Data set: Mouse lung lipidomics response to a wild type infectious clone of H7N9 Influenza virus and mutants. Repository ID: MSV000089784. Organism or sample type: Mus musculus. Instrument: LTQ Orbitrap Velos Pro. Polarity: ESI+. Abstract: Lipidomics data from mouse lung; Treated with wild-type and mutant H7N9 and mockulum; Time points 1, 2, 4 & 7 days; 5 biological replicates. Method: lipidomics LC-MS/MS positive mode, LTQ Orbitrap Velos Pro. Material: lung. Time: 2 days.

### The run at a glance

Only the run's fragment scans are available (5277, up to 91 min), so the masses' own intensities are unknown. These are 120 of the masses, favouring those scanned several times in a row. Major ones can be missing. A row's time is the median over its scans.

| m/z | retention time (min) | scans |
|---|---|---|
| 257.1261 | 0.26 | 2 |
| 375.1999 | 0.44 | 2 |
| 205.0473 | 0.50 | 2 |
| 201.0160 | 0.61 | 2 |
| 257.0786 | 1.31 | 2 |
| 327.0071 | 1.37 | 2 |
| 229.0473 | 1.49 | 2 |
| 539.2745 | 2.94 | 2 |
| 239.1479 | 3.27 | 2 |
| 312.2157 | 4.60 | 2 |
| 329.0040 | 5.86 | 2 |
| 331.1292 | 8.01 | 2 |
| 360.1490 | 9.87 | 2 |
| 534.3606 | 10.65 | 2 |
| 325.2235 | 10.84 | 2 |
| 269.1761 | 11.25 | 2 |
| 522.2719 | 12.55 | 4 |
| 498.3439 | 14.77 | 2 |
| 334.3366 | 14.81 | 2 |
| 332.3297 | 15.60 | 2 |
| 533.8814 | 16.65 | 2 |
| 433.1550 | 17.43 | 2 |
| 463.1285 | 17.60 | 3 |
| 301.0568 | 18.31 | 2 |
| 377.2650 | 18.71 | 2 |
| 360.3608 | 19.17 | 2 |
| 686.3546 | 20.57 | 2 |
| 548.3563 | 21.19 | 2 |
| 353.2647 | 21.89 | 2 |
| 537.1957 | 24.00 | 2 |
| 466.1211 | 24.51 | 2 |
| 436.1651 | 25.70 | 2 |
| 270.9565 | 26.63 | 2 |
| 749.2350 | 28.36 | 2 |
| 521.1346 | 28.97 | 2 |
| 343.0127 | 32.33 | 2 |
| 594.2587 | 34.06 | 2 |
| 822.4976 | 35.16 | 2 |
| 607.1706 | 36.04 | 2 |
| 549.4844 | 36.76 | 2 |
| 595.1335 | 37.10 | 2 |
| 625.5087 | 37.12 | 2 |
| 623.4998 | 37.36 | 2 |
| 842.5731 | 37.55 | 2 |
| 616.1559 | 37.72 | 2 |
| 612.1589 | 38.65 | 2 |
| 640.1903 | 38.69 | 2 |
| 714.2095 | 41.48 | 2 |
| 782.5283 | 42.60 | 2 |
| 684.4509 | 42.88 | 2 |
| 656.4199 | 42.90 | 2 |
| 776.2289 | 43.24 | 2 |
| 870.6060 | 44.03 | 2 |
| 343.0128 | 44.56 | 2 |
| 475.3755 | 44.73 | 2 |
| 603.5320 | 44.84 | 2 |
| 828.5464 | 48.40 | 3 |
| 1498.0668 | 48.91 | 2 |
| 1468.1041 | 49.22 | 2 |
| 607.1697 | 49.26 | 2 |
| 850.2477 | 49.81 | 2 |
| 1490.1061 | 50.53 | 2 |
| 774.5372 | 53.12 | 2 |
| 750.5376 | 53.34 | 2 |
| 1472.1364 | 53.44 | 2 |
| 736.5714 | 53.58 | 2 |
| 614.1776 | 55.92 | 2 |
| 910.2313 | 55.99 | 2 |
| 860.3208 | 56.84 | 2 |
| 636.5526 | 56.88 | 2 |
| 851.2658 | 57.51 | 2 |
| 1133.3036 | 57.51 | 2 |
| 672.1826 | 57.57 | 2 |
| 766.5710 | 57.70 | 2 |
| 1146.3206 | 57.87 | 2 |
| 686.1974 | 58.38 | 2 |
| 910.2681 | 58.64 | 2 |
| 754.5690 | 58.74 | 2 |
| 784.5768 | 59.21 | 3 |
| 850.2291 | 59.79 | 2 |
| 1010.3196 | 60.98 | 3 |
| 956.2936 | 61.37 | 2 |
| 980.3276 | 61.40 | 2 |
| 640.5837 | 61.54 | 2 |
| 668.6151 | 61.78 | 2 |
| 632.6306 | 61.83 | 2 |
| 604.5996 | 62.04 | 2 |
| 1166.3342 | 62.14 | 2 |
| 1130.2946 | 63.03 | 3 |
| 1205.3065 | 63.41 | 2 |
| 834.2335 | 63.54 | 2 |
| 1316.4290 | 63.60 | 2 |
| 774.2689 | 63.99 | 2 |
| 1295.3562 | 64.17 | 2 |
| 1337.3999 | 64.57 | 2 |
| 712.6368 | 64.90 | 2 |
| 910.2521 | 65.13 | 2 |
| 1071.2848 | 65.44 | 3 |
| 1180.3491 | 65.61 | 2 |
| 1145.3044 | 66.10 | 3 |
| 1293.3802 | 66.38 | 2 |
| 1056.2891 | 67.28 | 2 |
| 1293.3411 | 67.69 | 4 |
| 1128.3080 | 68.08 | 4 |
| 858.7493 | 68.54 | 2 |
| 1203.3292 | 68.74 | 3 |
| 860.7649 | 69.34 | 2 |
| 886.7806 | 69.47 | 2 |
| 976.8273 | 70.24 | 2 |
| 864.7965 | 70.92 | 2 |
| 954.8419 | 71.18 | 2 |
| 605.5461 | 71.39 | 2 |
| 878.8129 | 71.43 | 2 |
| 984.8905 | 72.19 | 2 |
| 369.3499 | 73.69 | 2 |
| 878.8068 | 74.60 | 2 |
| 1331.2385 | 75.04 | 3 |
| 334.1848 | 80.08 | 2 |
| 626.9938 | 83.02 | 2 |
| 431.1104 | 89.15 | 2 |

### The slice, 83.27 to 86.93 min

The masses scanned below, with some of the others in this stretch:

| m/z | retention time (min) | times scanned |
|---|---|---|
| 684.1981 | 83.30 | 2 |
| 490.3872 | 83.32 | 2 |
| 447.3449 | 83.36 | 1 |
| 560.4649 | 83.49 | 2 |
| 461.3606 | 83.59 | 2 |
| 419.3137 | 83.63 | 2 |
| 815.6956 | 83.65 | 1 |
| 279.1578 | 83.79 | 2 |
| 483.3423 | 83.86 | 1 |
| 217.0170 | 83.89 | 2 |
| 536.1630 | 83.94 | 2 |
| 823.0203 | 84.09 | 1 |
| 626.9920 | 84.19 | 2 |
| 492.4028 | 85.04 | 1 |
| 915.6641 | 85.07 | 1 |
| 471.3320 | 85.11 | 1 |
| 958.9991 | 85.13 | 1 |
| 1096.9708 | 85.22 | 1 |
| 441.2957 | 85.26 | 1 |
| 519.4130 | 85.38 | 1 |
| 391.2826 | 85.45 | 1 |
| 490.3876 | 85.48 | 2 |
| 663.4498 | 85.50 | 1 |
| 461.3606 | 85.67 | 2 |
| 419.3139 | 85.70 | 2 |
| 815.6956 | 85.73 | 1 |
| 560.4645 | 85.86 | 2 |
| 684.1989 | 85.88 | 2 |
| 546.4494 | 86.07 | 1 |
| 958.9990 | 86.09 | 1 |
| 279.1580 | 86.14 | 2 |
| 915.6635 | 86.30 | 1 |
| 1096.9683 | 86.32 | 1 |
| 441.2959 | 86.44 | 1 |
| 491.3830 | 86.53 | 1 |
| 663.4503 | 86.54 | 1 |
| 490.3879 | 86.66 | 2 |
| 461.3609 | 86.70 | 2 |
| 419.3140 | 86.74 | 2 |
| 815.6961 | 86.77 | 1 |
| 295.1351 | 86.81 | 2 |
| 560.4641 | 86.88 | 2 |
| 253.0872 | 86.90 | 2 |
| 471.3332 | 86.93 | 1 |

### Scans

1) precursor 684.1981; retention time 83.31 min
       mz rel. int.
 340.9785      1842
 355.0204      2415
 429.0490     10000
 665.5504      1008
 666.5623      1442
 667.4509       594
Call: Reads as siloxane background ion. This scan alone may not settle the call. Confidence 0.93.

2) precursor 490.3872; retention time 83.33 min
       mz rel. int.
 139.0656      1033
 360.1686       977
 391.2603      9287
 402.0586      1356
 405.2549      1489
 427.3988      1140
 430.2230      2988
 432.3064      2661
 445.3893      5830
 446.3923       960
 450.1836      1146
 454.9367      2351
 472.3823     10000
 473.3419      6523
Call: Tentative composition C30H52NO4+. Some main peaks are unassigned, so the spectrum may be mixed.

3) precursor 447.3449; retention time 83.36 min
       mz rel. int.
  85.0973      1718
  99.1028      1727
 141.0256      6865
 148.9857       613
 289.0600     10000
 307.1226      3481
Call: Tentative composition C28H47O4+. This scan alone may not settle the call. Some main peaks are unassigned, so the spectrum may be mixed.

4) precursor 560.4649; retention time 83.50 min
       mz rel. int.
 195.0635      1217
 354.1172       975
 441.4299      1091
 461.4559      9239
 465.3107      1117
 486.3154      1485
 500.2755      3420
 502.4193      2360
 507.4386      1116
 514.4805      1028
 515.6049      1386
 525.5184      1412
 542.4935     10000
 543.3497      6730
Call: Tentative composition C35H62NO4+. This scan alone may not settle the call.

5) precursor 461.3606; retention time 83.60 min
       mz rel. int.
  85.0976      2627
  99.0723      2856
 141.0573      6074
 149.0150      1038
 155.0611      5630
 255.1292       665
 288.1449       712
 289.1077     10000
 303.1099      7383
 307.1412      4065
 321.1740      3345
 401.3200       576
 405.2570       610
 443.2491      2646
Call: Tentative composition C29H49O4+. This scan alone may not settle the call. Some main peaks are unassigned, so the spectrum may be mixed.

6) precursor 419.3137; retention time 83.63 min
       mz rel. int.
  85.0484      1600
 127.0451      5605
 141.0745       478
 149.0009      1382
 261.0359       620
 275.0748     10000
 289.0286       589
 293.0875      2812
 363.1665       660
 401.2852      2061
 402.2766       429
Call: Tentative composition C26H43O4+. This scan alone may not settle the call. Some main peaks are unassigned, so the spectrum may be mixed.

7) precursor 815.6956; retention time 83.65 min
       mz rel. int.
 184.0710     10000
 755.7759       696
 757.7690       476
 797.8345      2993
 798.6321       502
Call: Ion formula C47H96N2O6P+; adduct and structure open. Some main peaks are unassigned, so the spectrum may be mixed.

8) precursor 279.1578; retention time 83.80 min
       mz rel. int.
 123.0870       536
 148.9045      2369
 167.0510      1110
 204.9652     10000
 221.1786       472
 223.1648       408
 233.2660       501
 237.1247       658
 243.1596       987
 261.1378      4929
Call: Ion formula C16H23O4+; adduct and structure open. This scan alone may not settle the call. Some main peaks are unassigned, so the spectrum may be mixed.

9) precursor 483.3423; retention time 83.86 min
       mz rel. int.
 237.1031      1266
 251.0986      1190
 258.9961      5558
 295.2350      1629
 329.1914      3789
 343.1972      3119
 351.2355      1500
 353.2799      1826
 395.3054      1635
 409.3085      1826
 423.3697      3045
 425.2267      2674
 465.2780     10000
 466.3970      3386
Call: Tentative composition C29H48NaO4+. Another ion of the same compound would help confirm this.

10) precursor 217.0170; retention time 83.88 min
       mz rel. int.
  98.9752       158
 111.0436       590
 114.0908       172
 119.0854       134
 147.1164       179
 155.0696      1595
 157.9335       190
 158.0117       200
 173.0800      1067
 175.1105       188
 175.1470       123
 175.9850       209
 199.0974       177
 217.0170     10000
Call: No annotation.

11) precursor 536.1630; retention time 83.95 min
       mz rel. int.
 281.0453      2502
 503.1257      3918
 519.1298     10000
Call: Reads as siloxane background ion. This scan alone may not settle the call. Confidence 0.93.

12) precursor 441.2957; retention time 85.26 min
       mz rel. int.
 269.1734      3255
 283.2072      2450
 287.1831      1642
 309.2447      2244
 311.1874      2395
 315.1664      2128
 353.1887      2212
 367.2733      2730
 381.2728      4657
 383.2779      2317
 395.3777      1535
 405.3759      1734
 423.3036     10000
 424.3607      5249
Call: Tentative composition C26H42NaO4+. Another ion of the same compound would help confirm this. Some main peaks are unassigned, so the spectrum may be mixed.

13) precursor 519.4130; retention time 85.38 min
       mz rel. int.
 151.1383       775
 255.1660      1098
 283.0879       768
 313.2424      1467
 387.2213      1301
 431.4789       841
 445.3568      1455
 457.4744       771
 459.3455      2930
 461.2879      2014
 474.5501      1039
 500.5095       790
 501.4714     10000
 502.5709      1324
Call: Tentative composition C31H55N2O4+. This scan alone may not settle the call. Some main peaks are unassigned, so the spectrum may be mixed.

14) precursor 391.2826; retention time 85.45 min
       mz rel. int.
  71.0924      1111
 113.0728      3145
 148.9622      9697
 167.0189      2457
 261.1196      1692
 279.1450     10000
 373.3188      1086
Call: Tentative composition C24H39O4+. This scan alone may not settle the call. Some main peaks are unassigned, so the spectrum may be mixed.

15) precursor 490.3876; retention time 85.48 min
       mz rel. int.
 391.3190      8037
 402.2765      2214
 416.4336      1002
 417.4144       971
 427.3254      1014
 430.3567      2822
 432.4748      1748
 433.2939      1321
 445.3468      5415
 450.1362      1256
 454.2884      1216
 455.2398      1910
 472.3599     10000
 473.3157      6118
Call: Tentative composition C30H52NO4+. Some main peaks are unassigned, so the spectrum may be mixed.

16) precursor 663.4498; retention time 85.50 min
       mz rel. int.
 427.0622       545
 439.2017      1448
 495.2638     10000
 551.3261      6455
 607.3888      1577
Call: Precursor loses C4H8 to 607.3888. Assigned ions: 607.3888 C38H56O4P+, 551.3261 C34H48O4P+, 495.2638 C30H40O4P+, 439.2017 C26H32O4P+. [M+H]+ of C42H63O4P, probably Tris(2,4-di-tert-butylphenyl)phosphate, CC(C)(C)c1ccc(OP(=O)(Oc2ccc(C(C)(C)C)cc2C(C)(C)C)Oc2ccc(C(C)(C)C)cc2C(C)(C)C)c(C(C)(C)C)c1. Confidence 0.80.
Ranked candidates for C42H63O4P [M+H]+:
Tris(2,4-di-tert-butylphenyl)phosphate, CC(C)(C)c1ccc(OP(=O)(Oc2ccc(C(C)(C)C)cc2C(C)(C)C)Oc2ccc(C(C)(C)C)cc2C(C)(C)C)c(C(C)(C)C)c1 (80%)
tris(3,5-ditert-butylphenyl) phosphate, CC(C)(C)c1cc(OP(=O)(Oc2cc(C(C)(C)C)cc(C(C)(C)C)c2)Oc2cc(C(C)(C)C)cc(C(C)(C)C)c2)cc(C(C)(C)C)c1 (4%)
not listed (16%)

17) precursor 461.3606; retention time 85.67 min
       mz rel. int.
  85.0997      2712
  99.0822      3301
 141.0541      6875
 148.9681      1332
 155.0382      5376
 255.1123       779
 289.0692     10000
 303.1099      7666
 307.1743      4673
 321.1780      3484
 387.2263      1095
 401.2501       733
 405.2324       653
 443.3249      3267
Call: Tentative composition C29H49O4+. This scan alone may not settle the call. Some main peaks are unassigned, so the spectrum may be mixed.

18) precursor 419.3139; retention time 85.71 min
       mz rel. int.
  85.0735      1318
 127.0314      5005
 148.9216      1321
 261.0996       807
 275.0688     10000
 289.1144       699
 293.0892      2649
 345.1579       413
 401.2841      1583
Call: Tentative composition C26H43O4+. This scan alone may not settle the call. Some main peaks are unassigned, so the spectrum may be mixed.

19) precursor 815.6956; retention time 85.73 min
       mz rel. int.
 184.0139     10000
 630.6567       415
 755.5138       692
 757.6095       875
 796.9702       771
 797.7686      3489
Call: Tentative composition C47H96N2O6P+.

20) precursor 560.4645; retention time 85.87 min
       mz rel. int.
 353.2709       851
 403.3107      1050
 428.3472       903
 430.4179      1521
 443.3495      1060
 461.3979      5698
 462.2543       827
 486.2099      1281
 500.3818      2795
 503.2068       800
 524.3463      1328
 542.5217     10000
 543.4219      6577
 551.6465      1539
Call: Tentative composition C35H62NO4+. This scan alone may not settle the call.

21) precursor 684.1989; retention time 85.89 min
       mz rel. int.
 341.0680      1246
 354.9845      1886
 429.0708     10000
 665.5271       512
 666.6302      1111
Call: Reads as siloxane background ion. This scan alone may not settle the call. Confidence 0.93.

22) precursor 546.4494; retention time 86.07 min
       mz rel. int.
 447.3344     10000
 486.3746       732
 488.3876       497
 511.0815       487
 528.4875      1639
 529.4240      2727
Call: Precursor loses NH3 to 529.4240. Tentative composition C34H60NO4+. Confidence 0.54.

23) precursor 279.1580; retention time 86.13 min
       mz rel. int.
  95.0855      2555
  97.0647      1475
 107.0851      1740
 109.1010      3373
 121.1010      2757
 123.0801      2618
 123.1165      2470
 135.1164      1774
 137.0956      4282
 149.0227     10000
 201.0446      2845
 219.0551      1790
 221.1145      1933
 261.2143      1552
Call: Fragment formulas: 149.0227 C8H5O3+, 137.0956 C9H13O+, 123.0801 C8H11O+, 121.1010 C9H13+, 109.1010 C8H13+, 95.0855 C7H11+. Ion C16H23O4+, likely [M+H]+ of C16H22O4; structure open. Confidence 0.84.
Ranked candidates for C16H22O4 [M+H]+:
Dibutyl phthalate, CCCCOC(=O)c1ccccc1C(=O)OCCCC (16%)
Diisobutyl phthalate, CC(C)COC(=O)c1ccccc1C(=O)OCC(C)C (4%)
not listed (80%)

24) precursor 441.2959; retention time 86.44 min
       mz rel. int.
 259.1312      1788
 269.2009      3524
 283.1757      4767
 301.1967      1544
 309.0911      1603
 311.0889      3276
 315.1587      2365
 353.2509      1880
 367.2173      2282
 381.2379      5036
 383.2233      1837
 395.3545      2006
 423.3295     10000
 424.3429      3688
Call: Tentative composition C26H42NaO4+. Another ion of the same compound would help confirm this. Some main peaks are unassigned, so the spectrum may be mixed.

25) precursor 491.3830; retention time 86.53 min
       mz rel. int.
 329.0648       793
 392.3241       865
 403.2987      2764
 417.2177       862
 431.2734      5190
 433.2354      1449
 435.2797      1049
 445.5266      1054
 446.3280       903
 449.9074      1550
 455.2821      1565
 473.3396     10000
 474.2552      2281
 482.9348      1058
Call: Tentative composition C29H51N2O4+. This scan alone may not settle the call. Some main peaks are unassigned, so the spectrum may be mixed.

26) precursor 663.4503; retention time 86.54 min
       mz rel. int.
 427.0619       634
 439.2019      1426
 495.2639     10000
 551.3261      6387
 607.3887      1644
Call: Precursor loses C4H8 to 607.3887. [M+H]+ of C42H63O4P, probably Tris(2,4-di-tert-butylphenyl)phosphate, CC(C)(C)c1ccc(OP(=O)(Oc2ccc(C(C)(C)C)cc2C(C)(C)C)Oc2ccc(C(C)(C)C)cc2C(C)(C)C)c(C(C)(C)C)c1. Confidence 0.80.
Ranked candidates for C42H63O4P [M+H]+:
Tris(2,4-di-tert-butylphenyl)phosphate, CC(C)(C)c1ccc(OP(=O)(Oc2ccc(C(C)(C)C)cc2C(C)(C)C)Oc2ccc(C(C)(C)C)cc2C(C)(C)C)c(C(C)(C)C)c1 (80%)
tris(3,5-ditert-butylphenyl) phosphate, CC(C)(C)c1cc(OP(=O)(Oc2cc(C(C)(C)C)cc(C(C)(C)C)c2)Oc2cc(C(C)(C)C)cc(C(C)(C)C)c2)cc(C(C)(C)C)c1 (4%)
not listed (16%)

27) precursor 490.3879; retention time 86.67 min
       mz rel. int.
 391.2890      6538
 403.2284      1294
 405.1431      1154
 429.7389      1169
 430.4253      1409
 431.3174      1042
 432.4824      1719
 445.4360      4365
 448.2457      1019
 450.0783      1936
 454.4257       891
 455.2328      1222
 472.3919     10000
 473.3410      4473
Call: Precursor loses C3H9N to 431.3174. Tentative composition C30H52NO4+. This scan alone may not settle the call. Some main peaks are unassigned, so the spectrum may be mixed.

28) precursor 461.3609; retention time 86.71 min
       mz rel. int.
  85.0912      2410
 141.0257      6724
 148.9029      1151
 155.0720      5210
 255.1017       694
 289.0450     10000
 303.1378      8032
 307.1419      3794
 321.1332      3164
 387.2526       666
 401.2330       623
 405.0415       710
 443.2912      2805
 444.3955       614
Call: Tentative composition C29H49O4+. This scan alone may not settle the call. Some main peaks are unassigned, so the spectrum may be mixed.

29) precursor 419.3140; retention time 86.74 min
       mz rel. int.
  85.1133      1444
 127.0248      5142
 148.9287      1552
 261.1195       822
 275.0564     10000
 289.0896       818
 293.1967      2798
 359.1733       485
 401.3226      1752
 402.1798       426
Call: Tentative composition C26H43O4+. This scan alone may not settle the call. Some main peaks are unassigned, so the spectrum may be mixed.

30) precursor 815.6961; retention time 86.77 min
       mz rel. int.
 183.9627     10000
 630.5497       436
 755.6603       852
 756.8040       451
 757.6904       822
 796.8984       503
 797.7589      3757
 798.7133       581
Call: Tentative composition C47H96N2O6P+. Some main peaks are unassigned, so the spectrum may be mixed.

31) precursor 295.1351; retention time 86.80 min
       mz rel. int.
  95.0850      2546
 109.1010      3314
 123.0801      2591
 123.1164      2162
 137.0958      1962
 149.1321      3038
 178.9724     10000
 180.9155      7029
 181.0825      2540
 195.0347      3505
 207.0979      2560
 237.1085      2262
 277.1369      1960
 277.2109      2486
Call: Low-mass fragments fit 149.1321 C11H17+, 123.1164 C9H15+, 123.0801 C8H11O+, 109.1010 C8H13+, 95.0850 C7H11+.

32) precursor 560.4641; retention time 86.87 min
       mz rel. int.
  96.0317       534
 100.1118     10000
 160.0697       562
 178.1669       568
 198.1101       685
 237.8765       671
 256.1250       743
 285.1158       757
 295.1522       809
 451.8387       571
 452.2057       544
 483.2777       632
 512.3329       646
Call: Tentative composition C35H62NO4+. Confidence 0.73.

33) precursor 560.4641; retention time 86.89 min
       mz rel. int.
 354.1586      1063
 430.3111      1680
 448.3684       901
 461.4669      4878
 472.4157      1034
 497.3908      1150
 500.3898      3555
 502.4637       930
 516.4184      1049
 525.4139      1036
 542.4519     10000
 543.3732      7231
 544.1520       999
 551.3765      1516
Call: Tentative composition C35H62NO4+.

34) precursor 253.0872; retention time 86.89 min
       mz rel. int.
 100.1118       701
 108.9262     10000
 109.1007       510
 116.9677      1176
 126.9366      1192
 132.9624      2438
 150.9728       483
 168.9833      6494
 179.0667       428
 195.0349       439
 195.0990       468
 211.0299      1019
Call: Low-mass fragments fit 109.1007 C8H13+.

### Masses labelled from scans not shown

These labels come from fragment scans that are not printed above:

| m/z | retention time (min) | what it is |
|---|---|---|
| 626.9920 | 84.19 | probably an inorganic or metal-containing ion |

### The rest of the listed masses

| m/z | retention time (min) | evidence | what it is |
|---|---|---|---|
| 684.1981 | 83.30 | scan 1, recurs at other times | probably a siloxane background ion (perhaps background, or a peak's tail) |
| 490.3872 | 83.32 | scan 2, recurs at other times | tentatively C30H52NO4+ (the spectrum may be mixed) (perhaps background, or a peak's tail) |
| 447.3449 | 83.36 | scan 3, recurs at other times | tentatively C28H47O4+ (the spectrum may be mixed) (perhaps background, or a peak's tail) |
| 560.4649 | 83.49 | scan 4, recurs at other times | tentatively C35H62NO4+ (perhaps background, or a peak's tail) |
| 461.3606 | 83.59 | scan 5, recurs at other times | tentatively C29H49O4+ (the spectrum may be mixed) (perhaps background, or a peak's tail) |
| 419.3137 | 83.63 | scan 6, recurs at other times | tentatively C26H43O4+ (the spectrum may be mixed) (perhaps background, or a peak's tail) |
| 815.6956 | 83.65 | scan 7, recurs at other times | probably C47H96N2O6P+ (the spectrum may be mixed) (perhaps background, or a peak's tail) |
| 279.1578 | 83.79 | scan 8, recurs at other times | probably C16H23O4+ (the spectrum may be mixed) (perhaps background, or a peak's tail) |
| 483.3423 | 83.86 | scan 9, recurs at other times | tentatively C29H48NaO4+ (perhaps background, or a peak's tail) |
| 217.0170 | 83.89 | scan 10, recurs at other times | unassigned (perhaps background, or a peak's tail) |
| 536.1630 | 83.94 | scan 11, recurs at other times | probably a siloxane background ion (perhaps background, or a peak's tail) |
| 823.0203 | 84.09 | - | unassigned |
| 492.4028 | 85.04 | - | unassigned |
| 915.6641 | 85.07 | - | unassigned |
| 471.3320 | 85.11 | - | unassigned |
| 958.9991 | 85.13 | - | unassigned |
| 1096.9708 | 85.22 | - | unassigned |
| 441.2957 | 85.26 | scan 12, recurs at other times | tentatively C26H42NaO4+ (the spectrum may be mixed) (perhaps background, or a peak's tail) |
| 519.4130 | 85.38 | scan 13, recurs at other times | tentatively C31H55N2O4+ (the spectrum may be mixed) (perhaps background, or a peak's tail) |
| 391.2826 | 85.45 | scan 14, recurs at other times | tentatively C24H39O4+ (the spectrum may be mixed) (perhaps background, or a peak's tail) |
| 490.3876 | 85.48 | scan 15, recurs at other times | tentatively C30H52NO4+ (the spectrum may be mixed) (perhaps background, or a peak's tail) |
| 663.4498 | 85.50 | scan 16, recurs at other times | likely Tris(2,4-di-tert-butylphenyl)phosphate, C42H63O4P [M+H]+, usually a lab contaminant (perhaps background, or a peak's tail) |
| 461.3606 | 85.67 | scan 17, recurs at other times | tentatively C29H49O4+ (the spectrum may be mixed) (perhaps background, or a peak's tail) |
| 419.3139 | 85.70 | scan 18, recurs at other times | tentatively C26H43O4+ (the spectrum may be mixed) (perhaps background, or a peak's tail) |
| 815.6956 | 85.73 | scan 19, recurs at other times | tentatively C47H96N2O6P+ (perhaps background, or a peak's tail) |
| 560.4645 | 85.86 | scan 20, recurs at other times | tentatively C35H62NO4+ (perhaps background, or a peak's tail) |
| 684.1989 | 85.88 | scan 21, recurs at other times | probably a siloxane background ion (perhaps background, or a peak's tail) |
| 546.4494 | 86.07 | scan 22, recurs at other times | tentatively C34H60NO4+ (perhaps background, or a peak's tail) |
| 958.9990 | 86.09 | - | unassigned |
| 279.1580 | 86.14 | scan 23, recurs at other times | probably C16H22O4 [M+H]+ (perhaps background, or a peak's tail) |
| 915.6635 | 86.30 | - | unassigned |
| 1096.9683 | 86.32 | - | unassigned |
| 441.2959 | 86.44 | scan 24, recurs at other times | tentatively C26H42NaO4+ (the spectrum may be mixed) (perhaps background, or a peak's tail) |
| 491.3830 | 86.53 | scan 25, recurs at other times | tentatively C29H51N2O4+ (the spectrum may be mixed) (perhaps background, or a peak's tail) |
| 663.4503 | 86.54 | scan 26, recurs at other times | likely Tris(2,4-di-tert-butylphenyl)phosphate, C42H63O4P [M+H]+, usually a lab contaminant (perhaps background, or a peak's tail) |
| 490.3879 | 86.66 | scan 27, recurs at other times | tentatively C30H52NO4+ (the spectrum may be mixed) (perhaps background, or a peak's tail) |
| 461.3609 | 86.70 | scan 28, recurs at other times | tentatively C29H49O4+ (the spectrum may be mixed) (perhaps background, or a peak's tail) |
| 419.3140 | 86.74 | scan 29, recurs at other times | tentatively C26H43O4+ (the spectrum may be mixed) (perhaps background, or a peak's tail) |
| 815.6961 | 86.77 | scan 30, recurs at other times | tentatively C47H96N2O6P+ (the spectrum may be mixed) (perhaps background, or a peak's tail) |
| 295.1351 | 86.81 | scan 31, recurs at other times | unassigned (perhaps background, or a peak's tail) |
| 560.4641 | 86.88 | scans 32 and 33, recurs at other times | tentatively C35H62NO4+ (perhaps background, or a peak's tail) |
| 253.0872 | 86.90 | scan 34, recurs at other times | unassigned (perhaps background, or a peak's tail) |
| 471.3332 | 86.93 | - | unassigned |